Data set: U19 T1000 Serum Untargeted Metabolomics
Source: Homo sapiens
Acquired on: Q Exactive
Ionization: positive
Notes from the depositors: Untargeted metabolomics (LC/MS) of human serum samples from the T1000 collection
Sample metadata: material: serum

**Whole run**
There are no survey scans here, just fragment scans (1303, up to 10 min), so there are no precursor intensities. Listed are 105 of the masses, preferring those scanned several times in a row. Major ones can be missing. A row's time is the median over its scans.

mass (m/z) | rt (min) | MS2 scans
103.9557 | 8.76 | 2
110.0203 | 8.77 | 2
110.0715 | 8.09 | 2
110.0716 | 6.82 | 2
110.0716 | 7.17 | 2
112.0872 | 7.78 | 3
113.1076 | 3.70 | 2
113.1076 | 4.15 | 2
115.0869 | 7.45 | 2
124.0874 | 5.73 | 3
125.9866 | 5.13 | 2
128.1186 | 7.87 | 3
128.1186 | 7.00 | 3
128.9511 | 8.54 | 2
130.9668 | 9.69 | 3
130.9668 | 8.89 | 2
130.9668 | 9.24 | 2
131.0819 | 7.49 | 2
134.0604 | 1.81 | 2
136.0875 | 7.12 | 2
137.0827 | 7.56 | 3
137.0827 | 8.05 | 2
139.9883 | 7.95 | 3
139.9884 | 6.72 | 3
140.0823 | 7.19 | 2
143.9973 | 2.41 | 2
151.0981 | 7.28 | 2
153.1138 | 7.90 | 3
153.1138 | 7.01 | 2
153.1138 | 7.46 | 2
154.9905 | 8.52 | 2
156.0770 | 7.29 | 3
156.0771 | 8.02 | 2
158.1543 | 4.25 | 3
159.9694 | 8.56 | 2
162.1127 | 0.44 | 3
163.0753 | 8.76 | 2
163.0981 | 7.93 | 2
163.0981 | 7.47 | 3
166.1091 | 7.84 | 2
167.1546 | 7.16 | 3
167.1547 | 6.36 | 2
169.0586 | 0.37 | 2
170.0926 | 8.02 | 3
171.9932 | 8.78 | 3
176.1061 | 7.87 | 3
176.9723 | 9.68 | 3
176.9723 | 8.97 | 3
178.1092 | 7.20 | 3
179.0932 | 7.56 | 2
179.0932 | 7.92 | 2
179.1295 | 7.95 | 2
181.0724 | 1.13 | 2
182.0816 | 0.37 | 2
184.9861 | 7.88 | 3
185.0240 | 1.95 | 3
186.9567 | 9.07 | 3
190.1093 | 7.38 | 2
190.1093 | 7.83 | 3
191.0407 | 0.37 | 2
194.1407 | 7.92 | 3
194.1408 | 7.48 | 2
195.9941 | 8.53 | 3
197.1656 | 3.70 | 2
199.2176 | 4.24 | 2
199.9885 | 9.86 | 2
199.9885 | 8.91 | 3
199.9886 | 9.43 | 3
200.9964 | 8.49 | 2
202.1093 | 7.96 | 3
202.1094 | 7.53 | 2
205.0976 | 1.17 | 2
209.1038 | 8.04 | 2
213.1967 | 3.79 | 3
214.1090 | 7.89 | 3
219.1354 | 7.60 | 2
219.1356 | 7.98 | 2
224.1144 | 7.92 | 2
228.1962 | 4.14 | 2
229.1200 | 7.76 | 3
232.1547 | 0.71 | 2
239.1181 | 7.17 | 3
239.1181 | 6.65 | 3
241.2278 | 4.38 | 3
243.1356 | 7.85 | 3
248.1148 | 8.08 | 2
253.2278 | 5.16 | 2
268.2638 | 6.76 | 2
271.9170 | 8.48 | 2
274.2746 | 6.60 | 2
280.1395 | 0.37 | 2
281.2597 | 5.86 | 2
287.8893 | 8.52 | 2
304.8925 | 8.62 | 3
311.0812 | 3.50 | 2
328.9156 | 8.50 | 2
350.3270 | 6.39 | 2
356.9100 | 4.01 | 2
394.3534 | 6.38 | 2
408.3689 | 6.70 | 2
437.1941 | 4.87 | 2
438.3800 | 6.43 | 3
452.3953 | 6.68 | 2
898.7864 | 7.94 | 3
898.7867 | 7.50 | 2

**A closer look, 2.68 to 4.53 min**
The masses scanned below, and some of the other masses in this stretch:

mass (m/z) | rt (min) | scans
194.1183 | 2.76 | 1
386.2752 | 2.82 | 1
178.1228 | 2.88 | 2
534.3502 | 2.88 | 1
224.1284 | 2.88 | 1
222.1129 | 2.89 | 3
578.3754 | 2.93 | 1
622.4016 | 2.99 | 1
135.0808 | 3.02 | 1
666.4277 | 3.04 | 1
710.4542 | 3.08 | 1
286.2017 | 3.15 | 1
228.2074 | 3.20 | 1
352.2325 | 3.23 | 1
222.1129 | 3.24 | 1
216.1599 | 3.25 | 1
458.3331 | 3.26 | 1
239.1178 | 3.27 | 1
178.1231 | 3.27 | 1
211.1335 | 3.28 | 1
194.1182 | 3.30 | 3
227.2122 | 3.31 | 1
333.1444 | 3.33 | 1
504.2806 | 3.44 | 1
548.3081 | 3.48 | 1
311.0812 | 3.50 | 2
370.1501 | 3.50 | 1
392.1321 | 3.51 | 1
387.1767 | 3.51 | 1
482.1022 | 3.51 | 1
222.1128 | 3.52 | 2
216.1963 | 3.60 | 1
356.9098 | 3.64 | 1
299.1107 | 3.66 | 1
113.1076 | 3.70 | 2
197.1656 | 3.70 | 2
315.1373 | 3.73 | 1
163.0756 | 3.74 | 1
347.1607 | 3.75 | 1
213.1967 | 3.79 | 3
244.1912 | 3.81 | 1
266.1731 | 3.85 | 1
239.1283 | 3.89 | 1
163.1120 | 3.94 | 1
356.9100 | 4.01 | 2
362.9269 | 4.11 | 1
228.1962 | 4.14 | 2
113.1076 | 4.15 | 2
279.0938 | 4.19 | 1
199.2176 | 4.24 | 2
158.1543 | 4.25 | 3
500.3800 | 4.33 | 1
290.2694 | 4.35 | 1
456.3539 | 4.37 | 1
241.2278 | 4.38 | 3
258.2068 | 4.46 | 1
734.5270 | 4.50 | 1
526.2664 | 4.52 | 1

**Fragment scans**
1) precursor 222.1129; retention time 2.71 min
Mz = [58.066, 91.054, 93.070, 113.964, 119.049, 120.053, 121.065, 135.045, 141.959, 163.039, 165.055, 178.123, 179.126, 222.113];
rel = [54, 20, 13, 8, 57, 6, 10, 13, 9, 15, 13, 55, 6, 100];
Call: Composition C12H16NO3+; not identified further. Estimated probability 1.00.
Peak formulas, by exact mass: 58.066 = C3H8N+; 91.054 = C7H7+; 93.070 = C7H9+; 119.049 = C8H7O+; 121.065 = C8H9O+; 135.045 = C8H7O2+ loss of C4H9NO; 163.039 = C9H7O3+ loss of C3H9N; 165.055 = C9H9O3+ loss of C3H7N; 178.123 = C11H16NO+ loss of CO2; 222.113 = precursor

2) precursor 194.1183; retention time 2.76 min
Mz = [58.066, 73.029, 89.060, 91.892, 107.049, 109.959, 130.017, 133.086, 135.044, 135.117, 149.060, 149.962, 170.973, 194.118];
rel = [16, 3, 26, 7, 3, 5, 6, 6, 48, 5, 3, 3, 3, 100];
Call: Composition C11H16NO2+; not identified further. Estimated probability 0.99.
Peak formulas, by exact mass: 58.066 = C3H8N+; 73.029 = C3H5O2+; 107.049 = C7H7O+ loss of C4H9NO; 135.044 = C8H7O2+ loss of C3H9N; 135.117 = C10H15+ loss of CHNO2; 149.060 = C9H9O2+ loss of C2H7N; 194.118 = precursor
Structure candidates, most likely first: (3-carboxyphenyl)methyl-trimethylazanium, C[N+](C)(C)Cc1cccc(C(=O)O)c1 as [M]+ 0.22; (4-carboxyphenyl)methyl-trimethylazanium, C[N+](C)(C)Cc1ccc(C(=O)O)cc1 as [M]+ 0.17; 1,3-Benzodioxolylbutanamine, CCC(N)Cc1ccc2c(c1)OCO2 as [M+H]+ 0.11; C[N+](C)(C)CC(=O)c1ccc(O)cc1 as [M]+ (in silico) 0.03; not listed 0.47

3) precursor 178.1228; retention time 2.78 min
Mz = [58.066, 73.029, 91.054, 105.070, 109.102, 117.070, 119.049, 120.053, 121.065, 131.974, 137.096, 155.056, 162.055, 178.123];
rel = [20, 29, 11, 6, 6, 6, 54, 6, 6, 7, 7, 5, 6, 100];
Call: Composition C11H16NO+; not identified further. Estimated probability 1.00.
Peak formulas, by exact mass: 58.066 = C3H8N+; 91.054 = C7H7+ loss of C4H9NO; 105.070 = C8H9+ loss of C3H7NO; 109.102 = C8H13+ loss of C3H3NO; 117.070 = C9H9+ loss of C2H7NO; 119.049 = C8H7O+ loss of C3H9N; 121.065 = C8H9O+ loss of C3H7N; 137.096 = C9H13O+ loss of C2H3N; 178.123 = precursor
Structure candidates for C11H16NO [M]+, most likely first: trimethyl(phenacyl)azanium, C[N+](C)(C)CC(=O)c1ccccc1 0.26; (2-formylphenyl)methyl-trimethylazanium, C[N+](C)(C)Cc1ccccc1C=O 0.20; (3-formylphenyl)methyl-trimethylazanium, C[N+](C)(C)Cc1cccc(C=O)c1 0.13; [(E)-2-(4-hydroxyphenyl)ethenyl]-trimethylazanium, C[N+](C)(C)C=Cc1ccc(O)cc1 0.12; (4-formylphenyl)methyl-trimethylazanium, C[N+](C)(C)Cc1ccc(C=O)cc1 0.05; not listed 0.24

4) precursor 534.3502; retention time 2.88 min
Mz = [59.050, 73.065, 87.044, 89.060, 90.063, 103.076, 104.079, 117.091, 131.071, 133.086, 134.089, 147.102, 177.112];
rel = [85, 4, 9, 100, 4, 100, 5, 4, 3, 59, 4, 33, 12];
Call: Likely COCCOCCOCCOCCOCCOCCOCCOCCOCCOCCOCCO (C23H48O12, [M+NH4]+). Estimated probability 0.72.
Peak formulas, by exact mass: 59.050 = C3H7O+; 73.065 = C4H9O+; 87.044 = C4H7O2+; 89.060 = C4H9O2+; 103.076 = C5H11O2+; 133.086 = C6H13O3+; 147.102 = C7H15O3+; 177.112 = C8H17O4+
Structure candidates for C23H48O12 [M+NH4]+, most likely first: COCCOCCOCCOCCOCCOCCOCCOCCOCCOCCOCCO 0.72; not listed 0.28

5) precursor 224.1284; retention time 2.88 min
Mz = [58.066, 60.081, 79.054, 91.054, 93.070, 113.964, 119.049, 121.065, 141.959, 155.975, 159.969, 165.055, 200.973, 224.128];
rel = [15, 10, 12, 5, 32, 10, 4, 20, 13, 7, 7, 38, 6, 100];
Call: Composition C12H18NO3+; not identified further. Estimated probability 1.00.
Peak formulas, by exact mass: 58.066 = C3H8N+; 60.081 = C3H10N+; 79.054 = C6H7+; 91.054 = C7H7+; 93.070 = C7H9+; 119.049 = C8H7O+; 121.065 = C8H9O+; 165.055 = C9H9O3+ loss of C3H9N; 224.128 = precursor

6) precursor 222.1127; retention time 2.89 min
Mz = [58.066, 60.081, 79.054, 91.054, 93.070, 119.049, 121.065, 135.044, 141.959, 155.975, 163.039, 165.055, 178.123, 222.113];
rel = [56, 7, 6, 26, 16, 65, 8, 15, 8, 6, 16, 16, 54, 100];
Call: Composition C12H16NO3+; not identified further. Estimated probability 1.00.
Peak formulas, by exact mass: 58.066 = C3H8N+; 60.081 = C3H10N+; 79.054 = C6H7+; 91.054 = C7H7+; 93.070 = C7H9+; 119.049 = C8H7O+; 121.065 = C8H9O+; 135.044 = C8H7O2+ loss of C4H9NO; 163.039 = C9H7O3+ loss of C3H9N; 165.055 = C9H9O3+ loss of C3H7N; 178.123 = C11H16NO+ loss of CO2; 222.113 = precursor

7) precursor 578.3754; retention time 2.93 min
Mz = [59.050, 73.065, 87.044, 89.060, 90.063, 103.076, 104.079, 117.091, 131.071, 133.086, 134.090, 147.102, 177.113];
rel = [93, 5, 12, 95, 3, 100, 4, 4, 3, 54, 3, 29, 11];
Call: Likely COCCOCCOCCOCCOCCOCCOCCOCCOCCOCCOCCOCCO (C25H52O13, [M+NH4]+). Estimated probability 0.73.
Peak formulas, by exact mass: 59.050 = C3H7O+; 73.065 = C4H9O+; 87.044 = C4H7O2+; 89.060 = C4H9O2+; 103.076 = C5H11O2+; 117.091 = C6H13O2+; 133.086 = C6H13O3+; 147.102 = C7H15O3+; 177.113 = C8H17O4+
Structure candidates for C25H52O13 [M+NH4]+, most likely first: COCCOCCOCCOCCOCCOCCOCCOCCOCCOCCOCCOCCO 0.73; not listed 0.27

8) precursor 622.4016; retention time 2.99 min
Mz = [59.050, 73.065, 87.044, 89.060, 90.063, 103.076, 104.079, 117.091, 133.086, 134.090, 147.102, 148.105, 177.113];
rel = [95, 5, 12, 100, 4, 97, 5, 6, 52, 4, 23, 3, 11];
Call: [M+NH4]+ of C27H56O14; best candidate, uncertain: COCCOCCOCCOCCOCCOCCOCCOCCOCCOCCOCCOCCOCCO. Estimated probability 0.65.
Peak formulas, by exact mass: 59.050 = C3H7O+; 73.065 = C4H9O+; 87.044 = C4H7O2+; 89.060 = C4H9O2+; 103.076 = C5H11O2+; 117.091 = C6H13O2+; 133.086 = C6H13O3+; 147.102 = C7H15O3+; 177.113 = C8H17O4+
Structure candidates for C27H56O14 [M+NH4]+, most likely first: COCCOCCOCCOCCOCCOCCOCCOCCOCCOCCOCCOCCOCCO 0.65; not listed 0.35

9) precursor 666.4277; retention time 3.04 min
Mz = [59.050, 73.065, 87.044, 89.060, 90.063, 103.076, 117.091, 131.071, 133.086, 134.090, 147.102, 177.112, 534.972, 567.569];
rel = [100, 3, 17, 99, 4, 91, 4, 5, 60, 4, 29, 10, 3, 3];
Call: [M+NH4]+ of C29H60O15; best candidate, uncertain: COCCOCCOCCOCCOCCOCCOCCOCCOCCOCCOCCOCCOCCOCCO. Estimated probability 0.69. Likely class: Organooxygen compounds.
Peak formulas, by exact mass: 59.050 = C3H7O+; 87.044 = C4H7O2+; 89.060 = C4H9O2+; 103.076 = C5H11O2+; 117.091 = C6H13O2+; 131.071 = C6H11O3+; 133.086 = C6H13O3+; 147.102 = C7H15O3+; 177.112 = C8H17O4+
Structure candidates for C29H60O15 [M+NH4]+, most likely first: COCCOCCOCCOCCOCCOCCOCCOCCOCCOCCOCCOCCOCCOCCO 0.69; not listed 0.31

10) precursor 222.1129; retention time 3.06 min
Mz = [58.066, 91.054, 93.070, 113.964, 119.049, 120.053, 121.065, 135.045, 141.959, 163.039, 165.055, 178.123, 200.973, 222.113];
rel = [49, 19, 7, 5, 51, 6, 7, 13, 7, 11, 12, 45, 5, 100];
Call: Composition C12H16NO3+; not identified further. Estimated probability 1.00.
Peak formulas, by exact mass: 58.066 = C3H8N+; 91.054 = C7H7+; 93.070 = C7H9+; 119.049 = C8H7O+; 121.065 = C8H9O+; 135.045 = C8H7O2+ loss of C4H9NO; 163.039 = C9H7O3+ loss of C3H9N; 165.055 = C9H9O3+ loss of C3H7N; 178.123 = C11H16NO+ loss of CO2; 222.113 = precursor

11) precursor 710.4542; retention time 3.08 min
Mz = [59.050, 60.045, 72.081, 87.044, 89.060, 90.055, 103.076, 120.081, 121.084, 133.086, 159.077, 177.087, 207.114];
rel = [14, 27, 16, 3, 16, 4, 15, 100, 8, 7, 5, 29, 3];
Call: Fragments with one fitting formula: 133.086 C6H13O3+, 120.081 C8H10N+, 103.076 C5H11O2+, 89.060 C4H9O2+, 72.081 C4H10N+, 60.045 C2H6NO+, 59.050 C3H7O+. Tentative formulas, best first: C44H60N3O5+, score 0.20. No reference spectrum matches.

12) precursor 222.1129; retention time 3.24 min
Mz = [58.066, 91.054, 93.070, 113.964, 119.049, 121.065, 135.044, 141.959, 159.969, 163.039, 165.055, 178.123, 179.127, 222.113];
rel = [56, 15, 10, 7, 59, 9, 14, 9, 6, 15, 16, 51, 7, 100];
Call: Composition C12H16NO3+; not identified further. Estimated probability 1.00.
Peak formulas, by exact mass: 58.066 = C3H8N+; 91.054 = C7H7+; 93.070 = C7H9+; 119.049 = C8H7O+; 121.065 = C8H9O+; 135.044 = C8H7O2+ loss of C4H9NO; 163.039 = C9H7O3+ loss of C3H9N; 165.055 = C9H9O3+ loss of C3H7N; 178.123 = C11H16NO+ loss of CO2; 222.113 = precursor

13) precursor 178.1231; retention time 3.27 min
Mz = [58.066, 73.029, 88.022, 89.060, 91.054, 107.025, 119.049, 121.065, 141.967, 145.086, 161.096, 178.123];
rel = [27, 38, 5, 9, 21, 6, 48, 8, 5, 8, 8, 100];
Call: Composition C11H16NO+; not identified further. Estimated probability 1.00.
Peak formulas, by exact mass: 58.066 = C3H8N+; 91.054 = C7H7+ loss of C4H9NO; 119.049 = C8H7O+ loss of C3H9N; 121.065 = C8H9O+ loss of C3H7N; 161.096 = C11H13O+ loss of NH3; 178.123 = precursor
Structure candidates for C11H16NO [M]+, most likely first: trimethyl(phenacyl)azanium, C[N+](C)(C)CC(=O)c1ccccc1 0.22; (2-formylphenyl)methyl-trimethylazanium, C[N+](C)(C)Cc1ccccc1C=O 0.14; (3-formylphenyl)methyl-trimethylazanium, C[N+](C)(C)Cc1cccc(C=O)c1 0.10; (4-formylphenyl)methyl-trimethylazanium, C[N+](C)(C)Cc1ccc(C=O)cc1 0.03; not listed 0.51

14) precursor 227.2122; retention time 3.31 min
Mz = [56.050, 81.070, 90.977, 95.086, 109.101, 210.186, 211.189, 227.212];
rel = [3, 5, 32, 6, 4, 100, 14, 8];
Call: Tentative composition C13H27N2O+. Estimated probability 0.79.
Peak formulas, by exact mass: 81.070 = C6H9+; 95.086 = C7H11+; 210.186 = C13H24NO+ loss of NH3; 227.212 = precursor

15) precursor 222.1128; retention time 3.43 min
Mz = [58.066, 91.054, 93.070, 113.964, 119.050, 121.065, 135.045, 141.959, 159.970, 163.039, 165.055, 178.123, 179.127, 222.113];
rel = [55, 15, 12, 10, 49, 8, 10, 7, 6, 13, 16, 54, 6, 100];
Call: Composition C12H16NO3+; not identified further. Estimated probability 1.00.
Peak formulas, by exact mass: 58.066 = C3H8N+; 91.054 = C7H7+; 93.070 = C7H9+; 119.050 = C8H7O+; 121.065 = C8H9O+; 135.045 = C8H7O2+ loss of C4H9NO; 163.039 = C9H7O3+ loss of C3H9N; 165.055 = C9H9O3+ loss of C3H7N; 178.123 = C11H16NO+ loss of CO2; 222.113 = precursor

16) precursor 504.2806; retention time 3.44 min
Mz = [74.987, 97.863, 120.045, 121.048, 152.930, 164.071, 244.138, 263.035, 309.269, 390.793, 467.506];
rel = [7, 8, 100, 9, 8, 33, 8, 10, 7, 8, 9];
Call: Tentative composition C24H42NO10+. Estimated probability 0.74.
Peak formulas, by exact mass: 120.045 = C7H6NO+; 164.071 = C9H10NO2+
Structure candidates for C24H41NO10 [M+H]+, most likely first: COCCOCCOCCOCCOCCOCCOCCOCCOC(=O)c1ccc(N)cc1 0.14; not listed 0.86

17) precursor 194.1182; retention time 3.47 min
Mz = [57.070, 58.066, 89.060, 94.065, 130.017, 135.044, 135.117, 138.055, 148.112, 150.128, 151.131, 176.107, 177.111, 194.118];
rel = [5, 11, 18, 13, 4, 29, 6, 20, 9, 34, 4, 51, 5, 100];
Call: Composition C11H16NO2+; not identified further. Estimated probability 1.00.
Peak formulas, by exact mass: 57.070 = C4H9+; 58.066 = C3H8N+; 94.065 = C6H8N+; 135.044 = C8H7O2+ loss of C3H9N; 135.117 = C10H15+ loss of CHNO2; 138.055 = C7H8NO2+ loss of C4H8; 148.112 = C10H14N+ loss of CH2O2; 150.128 = C10H16N+ loss of CO2; 176.107 = C11H14NO+ loss of H2O; 194.118 = precursor

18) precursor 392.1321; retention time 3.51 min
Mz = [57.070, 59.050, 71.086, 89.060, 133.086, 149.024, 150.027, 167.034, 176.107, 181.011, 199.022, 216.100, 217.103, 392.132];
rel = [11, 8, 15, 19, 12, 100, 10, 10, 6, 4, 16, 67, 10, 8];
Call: Likely formula C17H23NO8 ([M+Na]+, ion C17H23NNaO8+). Another ion of the same compound would help confirm this. Estimated probability 0.82.
Peak formulas, by exact mass: 57.070 = C4H9+; 59.050 = C3H7O+; 71.086 = C5H11+; 89.060 = C4H9O2+; 133.086 = C6H13O3+; 149.024 = C8H5O3+; 167.034 = C8H7O4+; 176.107 = C11H14NO+; 181.011 = C6H6NaO5+; 199.022 = C6H8NaO6+; 216.100 = C11H15NNaO2+; 392.132 = precursor

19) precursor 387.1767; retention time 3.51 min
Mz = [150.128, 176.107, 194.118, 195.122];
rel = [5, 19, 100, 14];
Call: Elutes with scan 18, and together they fit one molecule, C17H23NO8, as [M+Na]+ there and [M+NH4]+ here. The ion is then C17H27N2O8+.
Peak formulas, by exact mass: 150.128 = C10H16N+; 176.107 = C11H14NO+; 194.118 = C11H16NO2+

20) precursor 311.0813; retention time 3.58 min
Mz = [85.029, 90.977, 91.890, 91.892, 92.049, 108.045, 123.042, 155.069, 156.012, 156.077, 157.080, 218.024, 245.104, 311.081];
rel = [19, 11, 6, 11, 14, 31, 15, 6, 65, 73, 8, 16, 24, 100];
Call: Formula C12H14N4O4S, ion [M+H]+. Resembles Sulfadimethoxine (COc1cc(NS(=O)(=O)c2ccc(N)cc2)nc(OC)n1) but not peak for peak; possibly an isomer. The isomer Sulfadoxine (COc1ncnc(NS(=O)(=O)c2ccc(N)cc2)c1OC) fits about as well.
Peak formulas, by exact mass: 92.049 = C6H6N+; 108.045 = C6H6NO+; 156.012 = C6H6NO2S+; 156.077 = C6H10N3O2+; 218.024 = C6H8N3O4S+ loss of C6H7N; 245.104 = C12H13N4O2+ loss of H2O2S; 311.081 = precursor

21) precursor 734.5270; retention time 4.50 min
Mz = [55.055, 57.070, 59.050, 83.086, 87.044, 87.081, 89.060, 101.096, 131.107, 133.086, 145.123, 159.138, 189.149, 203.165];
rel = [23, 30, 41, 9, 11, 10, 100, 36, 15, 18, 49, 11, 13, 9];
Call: Likely formula C35H72O14 ([M+NH4]+, ion C35H76NO14+). Estimated probability 0.87. Likely class: Organooxygen compounds.
Peak formulas, by exact mass: 55.055 = C4H7+; 57.070 = C4H9+; 59.050 = C3H7O+; 83.086 = C6H11+; 87.044 = C4H7O2+; 87.081 = C5H11O+; 89.060 = C4H9O2+; 101.096 = C6H13O+; 131.107 = C7H15O2+; 133.086 = C6H13O3+; 145.123 = C8H17O2+; 159.138 = C9H19O2+; 189.149 = C10H21O3+; 203.165 = C11H23O3+

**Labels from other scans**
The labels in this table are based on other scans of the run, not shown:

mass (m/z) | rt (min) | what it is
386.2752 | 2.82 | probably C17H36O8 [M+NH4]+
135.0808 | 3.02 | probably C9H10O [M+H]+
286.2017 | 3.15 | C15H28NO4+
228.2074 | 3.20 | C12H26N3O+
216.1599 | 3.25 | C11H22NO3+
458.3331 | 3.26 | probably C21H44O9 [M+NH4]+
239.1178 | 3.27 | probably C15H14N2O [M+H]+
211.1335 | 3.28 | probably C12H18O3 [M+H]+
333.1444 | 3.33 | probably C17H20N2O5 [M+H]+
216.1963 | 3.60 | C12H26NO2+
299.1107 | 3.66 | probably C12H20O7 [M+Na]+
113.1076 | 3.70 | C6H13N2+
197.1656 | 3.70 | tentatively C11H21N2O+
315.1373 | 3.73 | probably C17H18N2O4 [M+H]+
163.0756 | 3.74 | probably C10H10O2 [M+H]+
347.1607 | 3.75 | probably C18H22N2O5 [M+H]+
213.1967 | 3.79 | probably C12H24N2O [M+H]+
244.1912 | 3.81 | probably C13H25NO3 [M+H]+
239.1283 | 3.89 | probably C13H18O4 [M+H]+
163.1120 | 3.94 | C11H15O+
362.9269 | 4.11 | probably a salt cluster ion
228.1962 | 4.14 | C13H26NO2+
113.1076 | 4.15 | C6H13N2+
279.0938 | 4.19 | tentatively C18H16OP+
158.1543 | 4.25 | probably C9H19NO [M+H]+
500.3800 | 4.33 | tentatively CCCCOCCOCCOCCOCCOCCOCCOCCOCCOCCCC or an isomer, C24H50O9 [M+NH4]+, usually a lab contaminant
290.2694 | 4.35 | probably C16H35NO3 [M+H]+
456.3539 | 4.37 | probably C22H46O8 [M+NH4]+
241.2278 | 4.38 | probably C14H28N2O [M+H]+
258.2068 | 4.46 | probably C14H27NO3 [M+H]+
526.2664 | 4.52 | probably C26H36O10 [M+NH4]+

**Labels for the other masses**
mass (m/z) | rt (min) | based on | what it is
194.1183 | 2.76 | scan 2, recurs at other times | C11H16NO2+ (perhaps background, or a peak's tail)
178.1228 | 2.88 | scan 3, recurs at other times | C11H16NO+ (perhaps background, or a peak's tail)
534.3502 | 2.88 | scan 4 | likely COCCOCCOCCOCCOCCOCCOCCOCCOCCOCCOCCO, C23H48O12 [M+NH4]+, usually a lab contaminant
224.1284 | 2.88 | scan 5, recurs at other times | C12H18NO3+ (perhaps background, or a peak's tail)
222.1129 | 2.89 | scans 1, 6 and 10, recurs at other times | C12H16NO3+ (perhaps background, or a peak's tail)
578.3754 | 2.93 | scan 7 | likely COCCOCCOCCOCCOCCOCCOCCOCCOCCOCCOCCOCCO, C25H52O13 [M+NH4]+, usually a lab contaminant
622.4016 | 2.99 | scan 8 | tentatively COCCOCCOCCOCCOCCOCCOCCOCCOCCOCCOCCOCCOCCO, C27H56O14 [M+NH4]+, usually a lab contaminant
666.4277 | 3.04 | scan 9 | tentatively COCCOCCOCCOCCOCCOCCOCCOCCOCCOCCOCCOCCOCCOCCO, C29H60O15 [M+NH4]+, usually a lab contaminant
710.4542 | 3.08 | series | probably a PEG-type polymer or detergent, in a series with steps of C2H4O
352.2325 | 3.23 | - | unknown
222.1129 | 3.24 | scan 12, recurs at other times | C12H16NO3+ (perhaps background, or a peak's tail)
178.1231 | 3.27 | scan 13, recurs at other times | C11H16NO+ (perhaps background, or a peak's tail)
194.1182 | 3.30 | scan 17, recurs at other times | C11H16NO2+ (perhaps background, or a peak's tail)
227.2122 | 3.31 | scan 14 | tentatively C13H27N2O+
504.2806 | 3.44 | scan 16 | tentatively C24H42NO10+
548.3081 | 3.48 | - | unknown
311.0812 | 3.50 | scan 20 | tentatively Sulfadimethoxine or an isomer, C12H14N4O4S [M+H]+, often an added standard
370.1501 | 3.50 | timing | probably [M+H]+ of the molecule that gives 387.1767 (C17H23NO8)
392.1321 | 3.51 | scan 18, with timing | probably [M+Na]+ of the molecule that gives 387.1767 (C17H23NO8)
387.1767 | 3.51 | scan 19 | probably C17H23NO8 [M+NH4]+
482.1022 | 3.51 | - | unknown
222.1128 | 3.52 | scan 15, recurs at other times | C12H16NO3+ (perhaps background, or a peak's tail)
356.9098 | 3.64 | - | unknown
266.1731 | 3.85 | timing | probably [M+Na]+ of the molecule that gives 244.1912 (C13H25NO3)
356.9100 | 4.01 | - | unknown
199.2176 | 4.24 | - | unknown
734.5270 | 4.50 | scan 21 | probably C35H72O14 [M+NH4]+

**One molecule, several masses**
- At 3.51 min, 3 masses probably come from one molecule, C17H23NO8: 387.1767 [M+NH4]+, 370.1501 [M+H]+ and 392.1321 [M+Na]+.
- At 3.81 min, 2 masses probably come from one molecule, C13H25NO3: 244.1912 [M+H]+ and 266.1731 [M+Na]+.